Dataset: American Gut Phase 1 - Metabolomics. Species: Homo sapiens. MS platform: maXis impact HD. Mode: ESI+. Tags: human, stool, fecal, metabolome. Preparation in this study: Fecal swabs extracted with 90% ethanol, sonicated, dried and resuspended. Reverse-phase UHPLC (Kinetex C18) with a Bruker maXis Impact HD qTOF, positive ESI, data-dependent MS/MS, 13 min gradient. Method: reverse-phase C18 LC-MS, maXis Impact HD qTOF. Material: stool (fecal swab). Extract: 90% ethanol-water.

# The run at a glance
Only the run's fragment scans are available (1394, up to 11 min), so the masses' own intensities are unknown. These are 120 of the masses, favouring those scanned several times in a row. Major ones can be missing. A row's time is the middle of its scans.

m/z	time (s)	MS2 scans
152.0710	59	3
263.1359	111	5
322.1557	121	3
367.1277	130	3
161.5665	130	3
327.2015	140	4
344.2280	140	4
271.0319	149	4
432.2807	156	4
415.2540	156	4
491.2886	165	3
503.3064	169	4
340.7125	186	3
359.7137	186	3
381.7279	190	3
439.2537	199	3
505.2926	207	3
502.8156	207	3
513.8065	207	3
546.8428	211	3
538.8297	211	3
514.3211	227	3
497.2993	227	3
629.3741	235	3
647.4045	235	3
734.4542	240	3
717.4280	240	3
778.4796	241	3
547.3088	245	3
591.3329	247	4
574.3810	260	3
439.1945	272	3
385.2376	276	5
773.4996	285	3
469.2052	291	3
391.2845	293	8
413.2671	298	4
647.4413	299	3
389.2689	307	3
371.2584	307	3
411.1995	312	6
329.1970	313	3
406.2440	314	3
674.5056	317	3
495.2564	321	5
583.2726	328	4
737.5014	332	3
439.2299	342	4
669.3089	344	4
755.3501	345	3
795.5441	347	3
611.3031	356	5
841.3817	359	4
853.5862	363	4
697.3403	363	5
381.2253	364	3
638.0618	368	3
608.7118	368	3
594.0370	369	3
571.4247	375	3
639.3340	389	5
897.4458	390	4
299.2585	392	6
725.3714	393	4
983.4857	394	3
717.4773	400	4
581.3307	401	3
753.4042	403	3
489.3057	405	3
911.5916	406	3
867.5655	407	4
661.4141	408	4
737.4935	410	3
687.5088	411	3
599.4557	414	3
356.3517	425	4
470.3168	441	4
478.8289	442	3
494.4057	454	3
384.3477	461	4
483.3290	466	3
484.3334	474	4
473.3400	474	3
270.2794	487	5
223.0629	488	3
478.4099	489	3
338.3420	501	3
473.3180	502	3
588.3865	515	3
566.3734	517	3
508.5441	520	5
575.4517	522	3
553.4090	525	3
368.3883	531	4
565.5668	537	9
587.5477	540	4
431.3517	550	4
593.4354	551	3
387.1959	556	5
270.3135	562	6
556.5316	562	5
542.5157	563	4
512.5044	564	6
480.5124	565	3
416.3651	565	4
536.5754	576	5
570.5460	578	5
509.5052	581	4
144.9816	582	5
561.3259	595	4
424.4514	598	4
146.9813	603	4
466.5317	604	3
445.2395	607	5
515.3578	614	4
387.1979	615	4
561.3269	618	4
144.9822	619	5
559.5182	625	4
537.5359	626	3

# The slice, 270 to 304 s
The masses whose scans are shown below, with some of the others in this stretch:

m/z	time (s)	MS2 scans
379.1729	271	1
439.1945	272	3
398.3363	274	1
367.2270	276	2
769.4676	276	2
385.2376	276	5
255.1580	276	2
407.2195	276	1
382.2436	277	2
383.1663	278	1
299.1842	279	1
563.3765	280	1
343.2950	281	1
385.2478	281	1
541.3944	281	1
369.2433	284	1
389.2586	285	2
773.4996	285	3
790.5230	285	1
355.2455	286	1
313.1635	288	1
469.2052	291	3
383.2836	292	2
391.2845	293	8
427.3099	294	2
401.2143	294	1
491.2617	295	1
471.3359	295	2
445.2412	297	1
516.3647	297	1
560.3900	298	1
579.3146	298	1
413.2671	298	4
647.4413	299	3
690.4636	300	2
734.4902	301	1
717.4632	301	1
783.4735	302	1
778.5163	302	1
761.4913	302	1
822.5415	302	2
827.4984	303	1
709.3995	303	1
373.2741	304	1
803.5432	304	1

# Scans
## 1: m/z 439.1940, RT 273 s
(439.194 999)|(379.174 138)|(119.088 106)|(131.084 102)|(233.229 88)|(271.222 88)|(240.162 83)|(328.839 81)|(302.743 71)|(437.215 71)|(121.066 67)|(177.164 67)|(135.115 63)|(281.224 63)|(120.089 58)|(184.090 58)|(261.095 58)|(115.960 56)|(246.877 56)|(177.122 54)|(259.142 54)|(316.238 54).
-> Precursor loses C2H4O2 to 379.174. Assigned product ions: 261.095 C9H18NaO7+, 177.164 C13H21+. Ion formula probably C20H32NaO9+.

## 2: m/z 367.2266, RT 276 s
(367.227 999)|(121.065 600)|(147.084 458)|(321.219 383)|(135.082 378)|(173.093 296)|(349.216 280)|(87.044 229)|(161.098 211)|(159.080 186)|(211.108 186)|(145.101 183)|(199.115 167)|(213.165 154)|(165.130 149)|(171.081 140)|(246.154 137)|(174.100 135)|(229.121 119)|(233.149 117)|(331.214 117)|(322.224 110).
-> Precursor loses H2O to 349.216. Composition C24H31O3+; not identified further.

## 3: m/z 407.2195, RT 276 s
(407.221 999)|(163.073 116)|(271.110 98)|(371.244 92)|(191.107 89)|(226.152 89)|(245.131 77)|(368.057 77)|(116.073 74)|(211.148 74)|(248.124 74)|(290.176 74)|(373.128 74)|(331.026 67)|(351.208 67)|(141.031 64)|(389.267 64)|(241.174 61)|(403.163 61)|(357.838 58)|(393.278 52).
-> Ion formula probably C24H32NaO4+. A better scan would help confirm this.

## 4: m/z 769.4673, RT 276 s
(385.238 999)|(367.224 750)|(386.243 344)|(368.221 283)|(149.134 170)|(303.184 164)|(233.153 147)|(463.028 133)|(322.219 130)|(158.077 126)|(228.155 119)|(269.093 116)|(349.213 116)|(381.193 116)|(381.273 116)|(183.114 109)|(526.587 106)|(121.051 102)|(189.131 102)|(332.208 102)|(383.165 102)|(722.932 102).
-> Ion formula probably C48H65O8+. A better scan would help confirm this. (p = 0.80)

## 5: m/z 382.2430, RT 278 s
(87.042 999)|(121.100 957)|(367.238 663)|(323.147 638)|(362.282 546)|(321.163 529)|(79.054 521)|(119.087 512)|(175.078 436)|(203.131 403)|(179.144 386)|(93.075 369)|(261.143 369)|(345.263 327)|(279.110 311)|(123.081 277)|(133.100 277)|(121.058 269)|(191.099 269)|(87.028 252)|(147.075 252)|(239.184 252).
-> Fragments with one fitting formula: 147.075 C5H11N2O3+, 121.100 C9H13+, 79.054 C6H7+.

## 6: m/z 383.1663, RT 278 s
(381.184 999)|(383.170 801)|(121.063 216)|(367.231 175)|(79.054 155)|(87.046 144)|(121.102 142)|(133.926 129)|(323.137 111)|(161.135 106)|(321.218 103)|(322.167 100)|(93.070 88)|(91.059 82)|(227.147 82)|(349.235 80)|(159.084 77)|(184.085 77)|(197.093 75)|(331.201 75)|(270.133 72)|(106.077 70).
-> Fragments with one fitting formula: 93.070 C7H9+, 79.054 C6H7+.

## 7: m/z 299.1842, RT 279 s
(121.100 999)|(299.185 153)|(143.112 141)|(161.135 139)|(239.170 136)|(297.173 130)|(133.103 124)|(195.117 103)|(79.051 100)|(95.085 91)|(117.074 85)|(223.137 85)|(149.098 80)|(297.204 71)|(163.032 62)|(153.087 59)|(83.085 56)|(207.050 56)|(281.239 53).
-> C16H27O5+; most likely C16H26O5 as [M+H]+. No structure assigned. A better scan would help confirm this. (p = 0.75).
Possible structures for C16H26O5 [M+H]+ (probability):
- CC(=O)OCCCC(=O)C1(C)CC(OC(C)=O)CC1(C)C, p=0.18
- COC1OC(OC(C)=O)C23OCCC2C(C)CCC3C1C, p=0.17
- not listed, p=0.65

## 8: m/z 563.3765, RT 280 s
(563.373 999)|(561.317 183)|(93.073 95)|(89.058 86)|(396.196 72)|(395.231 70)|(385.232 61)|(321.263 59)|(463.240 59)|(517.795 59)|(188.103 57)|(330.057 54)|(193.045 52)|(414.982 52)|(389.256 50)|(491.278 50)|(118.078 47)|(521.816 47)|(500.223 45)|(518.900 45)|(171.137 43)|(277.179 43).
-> Composition C27H56NaO10+; not identified further. Another ion of the same compound would help confirm this.

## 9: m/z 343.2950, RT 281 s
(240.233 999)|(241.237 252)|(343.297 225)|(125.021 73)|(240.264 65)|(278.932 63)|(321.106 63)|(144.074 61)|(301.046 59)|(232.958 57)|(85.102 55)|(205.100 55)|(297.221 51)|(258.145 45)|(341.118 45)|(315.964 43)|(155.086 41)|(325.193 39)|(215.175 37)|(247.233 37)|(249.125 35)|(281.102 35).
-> Composition C19H39N2O3+; not identified further. (p = 0.98) Class: Carboxylic acids and derivatives. A better scan would help confirm this.

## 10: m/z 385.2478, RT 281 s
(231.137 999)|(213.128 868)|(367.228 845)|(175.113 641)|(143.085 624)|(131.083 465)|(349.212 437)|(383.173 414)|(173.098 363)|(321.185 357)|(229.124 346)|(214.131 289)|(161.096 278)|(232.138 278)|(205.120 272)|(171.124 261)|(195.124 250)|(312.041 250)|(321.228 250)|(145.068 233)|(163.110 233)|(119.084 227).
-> Fragments with one fitting formula: 143.085 C11H11+.

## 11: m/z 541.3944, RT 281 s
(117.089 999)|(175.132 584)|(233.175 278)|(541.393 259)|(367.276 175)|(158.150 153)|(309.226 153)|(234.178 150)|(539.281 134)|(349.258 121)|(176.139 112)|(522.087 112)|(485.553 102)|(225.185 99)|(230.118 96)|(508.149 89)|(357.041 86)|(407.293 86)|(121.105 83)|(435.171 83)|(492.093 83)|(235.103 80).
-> Composition C27H57O10+; not identified further. Some main peaks are unassigned, so the spectrum may be mixed.

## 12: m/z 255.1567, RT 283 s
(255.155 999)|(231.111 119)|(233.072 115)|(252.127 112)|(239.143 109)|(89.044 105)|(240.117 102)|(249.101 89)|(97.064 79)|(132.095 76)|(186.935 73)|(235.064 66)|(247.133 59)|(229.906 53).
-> Ion formula probably C12H24NaO4+. A better scan would help confirm this.

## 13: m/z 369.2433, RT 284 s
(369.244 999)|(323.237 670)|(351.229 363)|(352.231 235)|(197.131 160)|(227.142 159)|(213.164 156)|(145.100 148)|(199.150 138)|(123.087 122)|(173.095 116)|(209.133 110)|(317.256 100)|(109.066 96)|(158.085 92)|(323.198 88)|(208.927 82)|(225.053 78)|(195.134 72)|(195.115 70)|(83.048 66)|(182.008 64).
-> Precursor loses CH2O2 to 323.237. Assigned ions: 351.229 C24H31O2+, 323.237 C23H31O+, 227.142 C16H19O+. Ion formula probably C24H33O3+. (p = 0.84)

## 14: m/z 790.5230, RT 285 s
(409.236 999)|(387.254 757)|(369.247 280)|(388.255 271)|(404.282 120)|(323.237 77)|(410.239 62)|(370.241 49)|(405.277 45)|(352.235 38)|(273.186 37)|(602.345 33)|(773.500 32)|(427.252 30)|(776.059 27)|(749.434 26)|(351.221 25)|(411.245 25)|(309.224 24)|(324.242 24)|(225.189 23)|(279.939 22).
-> Ion formula probably C48H72NO8+. Another ion of the same compound would help confirm this. (p = 0.80)

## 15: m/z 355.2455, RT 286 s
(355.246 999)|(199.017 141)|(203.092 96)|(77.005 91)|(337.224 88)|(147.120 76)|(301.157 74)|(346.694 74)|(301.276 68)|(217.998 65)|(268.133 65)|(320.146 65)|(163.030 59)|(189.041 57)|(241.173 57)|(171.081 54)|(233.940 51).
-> Composition C18H36NaO5+; not identified further. Another ion of the same compound would help confirm this.

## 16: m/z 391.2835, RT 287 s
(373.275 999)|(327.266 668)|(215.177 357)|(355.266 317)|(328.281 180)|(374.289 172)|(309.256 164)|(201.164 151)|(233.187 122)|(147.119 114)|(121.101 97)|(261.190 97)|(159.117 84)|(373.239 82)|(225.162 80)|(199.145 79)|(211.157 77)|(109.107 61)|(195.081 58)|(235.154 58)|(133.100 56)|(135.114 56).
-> Precursor loses CH2O2 + H2O to 327.266. Composition C24H39O4+; not identified further. A better scan would help confirm this. (p = 0.97)

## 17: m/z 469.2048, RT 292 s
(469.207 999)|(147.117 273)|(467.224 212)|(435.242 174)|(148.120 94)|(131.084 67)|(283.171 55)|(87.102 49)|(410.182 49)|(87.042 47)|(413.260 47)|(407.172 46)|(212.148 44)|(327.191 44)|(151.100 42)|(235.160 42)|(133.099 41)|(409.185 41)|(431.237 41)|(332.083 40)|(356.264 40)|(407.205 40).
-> Ion formula probably C21H34NaO10+. A better scan would help confirm this.

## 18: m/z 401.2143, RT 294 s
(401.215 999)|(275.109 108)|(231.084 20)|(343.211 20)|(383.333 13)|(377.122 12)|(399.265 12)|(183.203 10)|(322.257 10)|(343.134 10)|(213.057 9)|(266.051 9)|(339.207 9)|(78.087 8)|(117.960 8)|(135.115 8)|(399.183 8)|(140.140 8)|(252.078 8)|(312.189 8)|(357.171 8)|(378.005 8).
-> C18H34NaO8+; most likely C18H34O8 as [M+Na]+. No structure assigned. (p = 0.92). Class: Carboxylic acids and derivatives. A better scan would help confirm this.
Possible structures for C18H34O8 [M+Na]+ (probability):
- CCCCCCCC(=O)OCCOCCOCCOCCOCC(=O)O, p=0.44
- CCCCC(CC)C(=O)OCCOCCOCCOCCOCC(=O)O, p=0.23
- not listed, p=0.33

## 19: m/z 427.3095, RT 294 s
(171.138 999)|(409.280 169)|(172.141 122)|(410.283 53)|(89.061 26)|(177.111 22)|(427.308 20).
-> Fragments with one fitting formula: 171.138 C10H19O2+. Candidate ion formulas, none certain: C22H43N4O2S+, score 0.33.

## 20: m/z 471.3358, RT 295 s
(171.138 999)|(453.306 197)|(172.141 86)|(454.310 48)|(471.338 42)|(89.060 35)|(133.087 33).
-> Fragments with one fitting formula: 171.138 C10H19O2+. Candidate ion formulas, none certain: C24H47N4O3S+, score 0.15.

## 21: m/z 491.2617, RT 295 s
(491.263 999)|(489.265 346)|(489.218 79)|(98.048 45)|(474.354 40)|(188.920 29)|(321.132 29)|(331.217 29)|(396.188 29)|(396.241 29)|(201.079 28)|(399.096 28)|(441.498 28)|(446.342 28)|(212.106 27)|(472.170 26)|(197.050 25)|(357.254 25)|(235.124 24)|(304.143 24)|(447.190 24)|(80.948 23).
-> Ion formula probably C25H40NaO8+. A better scan would help confirm this.

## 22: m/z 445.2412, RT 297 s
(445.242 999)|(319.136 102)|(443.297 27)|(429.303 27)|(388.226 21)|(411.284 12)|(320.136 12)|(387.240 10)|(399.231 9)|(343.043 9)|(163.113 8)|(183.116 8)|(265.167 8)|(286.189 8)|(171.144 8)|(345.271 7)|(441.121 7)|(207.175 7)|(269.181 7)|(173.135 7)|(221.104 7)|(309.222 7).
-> Ion formula probably C20H38NaO9+. A better scan would help confirm this. (p = 0.75).
Possible structures for C20H38O9 [M+Na]+ (probability):
- CCCCC(CC)C(=O)OCCOCCOCCOCCOCCOCC(=O)O, p=0.06
- CCCCCCCC(=O)OCCOCCOCCOCCOCCOCC(=O)O, p=0.06
- not listed, p=0.88

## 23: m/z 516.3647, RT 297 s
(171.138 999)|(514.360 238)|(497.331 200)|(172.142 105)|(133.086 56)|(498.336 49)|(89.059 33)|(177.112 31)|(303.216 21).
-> Fragments with one fitting formula: 171.138 C10H19O2+. Candidate ion formulas, none certain: C26H50N3O7+, score 0.24.

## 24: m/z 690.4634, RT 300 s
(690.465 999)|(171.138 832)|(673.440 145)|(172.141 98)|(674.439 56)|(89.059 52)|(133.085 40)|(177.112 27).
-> Likely CCCCCCCC(=O)OCCOCCOCCOCCOCCOCCOCCOCCOCCOCCOCCOCCO (C32H64O14, [M+NH4]+). (p = 0.78).
Possible structures for C32H64O14 [M+NH4]+ (probability):
- CCCCCCCC(=O)OCCOCCOCCOCCOCCOCCOCCOCCOCCOCCOCCOCCO, p=0.78
- not listed, p=0.22

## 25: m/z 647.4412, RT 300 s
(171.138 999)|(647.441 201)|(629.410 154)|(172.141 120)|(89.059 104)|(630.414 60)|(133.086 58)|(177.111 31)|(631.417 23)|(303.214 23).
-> Fragments with one fitting formula: 133.086 C6H13O3+, 89.059 C4H9O2+. Candidate ion formulas, none certain: C40H59N2O5+, score 0.36; C32H63N4O7S+, score 0.12.

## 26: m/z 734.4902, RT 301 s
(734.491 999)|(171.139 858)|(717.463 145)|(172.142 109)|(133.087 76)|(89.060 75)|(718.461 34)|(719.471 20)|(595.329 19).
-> Precursor loses NH3 to 717.463. Fragment formulas: 717.463 C34H69O15+, 171.139 C10H19O2+, 133.087 C6H13O3+, 89.060 C4H9O2+. Likely CCCCCCCC(=O)OCCOCCOCCOCCOCCOCCOCCOCCOCCOCCOCCOCCOCCO (C34H68O15, [M+NH4]+). (p = 0.74). Class: Fatty Acyls.
Possible structures for C34H68O15 [M+NH4]+ (probability):
- CCCCCCCC(=O)OCCOCCOCCOCCOCCOCCOCCOCCOCCOCCOCCOCCOCCO, p=0.74
- CCCCC(CC)C(=O)OCCOCCOCCOCCOCCOCCOCCOCCOCCOCCOCCOCCOCCO, p=0.04
- not listed, p=0.22

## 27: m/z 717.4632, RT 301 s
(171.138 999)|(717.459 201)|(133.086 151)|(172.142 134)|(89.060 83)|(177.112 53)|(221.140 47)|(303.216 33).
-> Appears at about the same time as scan 26, and the two masses fit one molecule, C34H68O15, as [M+NH4]+ there and [M+H]+ here. Likely CCCCCCCC(=O)OCCOCCOCCOCCOCCOCCOCCOCCOCCOCCOCCOCCOCCO (C34H68O15, [M+H]+). (p = 0.75). Class: Fatty Acyls.
Possible structures for C34H68O15 [M+H]+ (probability):
- CCCCCCCC(=O)OCCOCCOCCOCCOCCOCCOCCOCCOCCOCCOCCOCCOCCO, p=0.75
- not listed, p=0.25

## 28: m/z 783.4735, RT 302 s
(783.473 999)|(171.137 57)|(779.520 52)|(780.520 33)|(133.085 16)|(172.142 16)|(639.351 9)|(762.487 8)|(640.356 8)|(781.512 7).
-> Peaks explained: 639.351 C28H56NaO14+, 171.137 C10H19O2+, 133.085 C6H13O3+. Tentatively CCCCCCCC(=O)OCCOCCOCCOCCOCCOCCOCCOCCOCCOCCOCCOCCOCCOCCO (C36H72O16, [M+Na]+).

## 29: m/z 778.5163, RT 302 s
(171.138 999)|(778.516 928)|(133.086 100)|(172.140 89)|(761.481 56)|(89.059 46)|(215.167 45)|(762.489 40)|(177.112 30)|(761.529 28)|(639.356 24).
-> Comes out with scan 28, and together they fit one molecule, C36H72O16, as [M+Na]+ there and [M+NH4]+ here. Likely CCCCCCCC(=O)OCCOCCOCCOCCOCCOCCOCCOCCOCCOCCOCCOCCOCCOCCO (C36H72O16, [M+NH4]+). (p = 0.71).
Possible structures for C36H72O16 [M+NH4]+ (probability):
- CCCCCCCC(=O)OCCOCCOCCOCCOCCOCCOCCOCCOCCOCCOCCOCCOCCOCCO, p=0.71
- CCCCC(CC)C(=O)OCCOCCOCCOCCOCCOCCOCCOCCOCCOCCOCCOCCOCCOCCO, p=0.04
- not listed, p=0.25

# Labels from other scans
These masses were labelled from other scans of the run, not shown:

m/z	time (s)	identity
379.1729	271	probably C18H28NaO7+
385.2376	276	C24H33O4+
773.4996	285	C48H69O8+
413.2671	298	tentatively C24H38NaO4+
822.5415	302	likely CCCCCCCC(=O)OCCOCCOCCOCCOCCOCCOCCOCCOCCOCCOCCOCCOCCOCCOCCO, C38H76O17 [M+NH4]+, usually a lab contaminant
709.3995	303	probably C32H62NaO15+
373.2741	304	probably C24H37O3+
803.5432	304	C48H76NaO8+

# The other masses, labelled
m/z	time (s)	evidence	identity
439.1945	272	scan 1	tentatively C20H32NaO9+
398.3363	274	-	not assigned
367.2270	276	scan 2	probably C24H31O3+
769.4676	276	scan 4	tentatively C48H65O8+
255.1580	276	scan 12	tentatively C12H24NaO4+
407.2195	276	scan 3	tentatively C24H32NaO4+
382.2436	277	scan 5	not assigned
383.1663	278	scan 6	not assigned
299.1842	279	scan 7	probably C16H26O5 [M+H]+
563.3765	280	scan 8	probably C27H56NaO10+
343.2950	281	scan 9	probably C19H39N2O3+
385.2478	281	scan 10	not assigned
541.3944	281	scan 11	probably C27H57O10+ (the spectrum may be mixed)
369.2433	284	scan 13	tentatively C24H33O3+
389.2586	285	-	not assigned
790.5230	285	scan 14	tentatively C48H72NO8+
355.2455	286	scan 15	probably C18H36NaO5+
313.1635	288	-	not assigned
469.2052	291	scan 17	tentatively C21H34NaO10+
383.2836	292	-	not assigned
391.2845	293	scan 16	probably C24H39O4+
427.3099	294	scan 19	not assigned
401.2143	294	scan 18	probably C18H34O8 [M+Na]+
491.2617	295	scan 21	tentatively C25H40NaO8+
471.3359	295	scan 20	not assigned
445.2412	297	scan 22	tentatively C20H38NaO9+
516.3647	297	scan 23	not assigned
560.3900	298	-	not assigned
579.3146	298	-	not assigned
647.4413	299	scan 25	not assigned
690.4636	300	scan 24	likely CCCCCCCC(=O)OCCOCCOCCOCCOCCOCCOCCOCCOCCOCCOCCOCCO, C32H64O14 [M+NH4]+, usually a lab contaminant
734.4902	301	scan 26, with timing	probably [M+NH4]+ of the molecule that gives 717.4632 (C34H68O15), usually a lab contaminant
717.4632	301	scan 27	likely CCCCCCCC(=O)OCCOCCOCCOCCOCCOCCOCCOCCOCCOCCOCCOCCOCCO, C34H68O15 [M+H]+, usually a lab contaminant
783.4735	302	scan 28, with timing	probably [M+Na]+ of the molecule that gives 778.5163 (C36H72O16), usually a lab contaminant
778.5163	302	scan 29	likely CCCCCCCC(=O)OCCOCCOCCOCCOCCOCCOCCOCCOCCOCCOCCOCCOCCOCCO, C36H72O16 [M+NH4]+, usually a lab contaminant
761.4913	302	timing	probably [M+H]+ of the molecule that gives 778.5163 (C36H72O16), usually a lab contaminant
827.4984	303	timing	probably [M+Na]+ of the molecule that gives 822.5415 (C38H76O17), usually a lab contaminant

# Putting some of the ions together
- At 301 s, 2 masses probably come from one molecule, likely CCCCCCCC(=O)OCCOCCOCCOCCOCCOCCOCCOCCOCCOCCOCCOCCOCCO (C34H68O15), usually a lab contaminant: 717.4632 [M+H]+ and 734.4902 [M+NH4]+.
- At 302 s, 3 masses probably come from one molecule, likely CCCCCCCC(=O)OCCOCCOCCOCCOCCOCCOCCOCCOCCOCCOCCOCCOCCOCCO (C36H72O16), usually a lab contaminant: 778.5163 [M+NH4]+, 761.4913 [M+H]+ and 783.4735 [M+Na]+.
- At 302 s, 2 masses probably come from one molecule, likely CCCCCCCC(=O)OCCOCCOCCOCCOCCOCCOCCOCCOCCOCCOCCOCCOCCOCCOCCO (C38H76O17), usually a lab contaminant: 822.5415 [M+NH4]+ and 827.4984 [M+Na]+.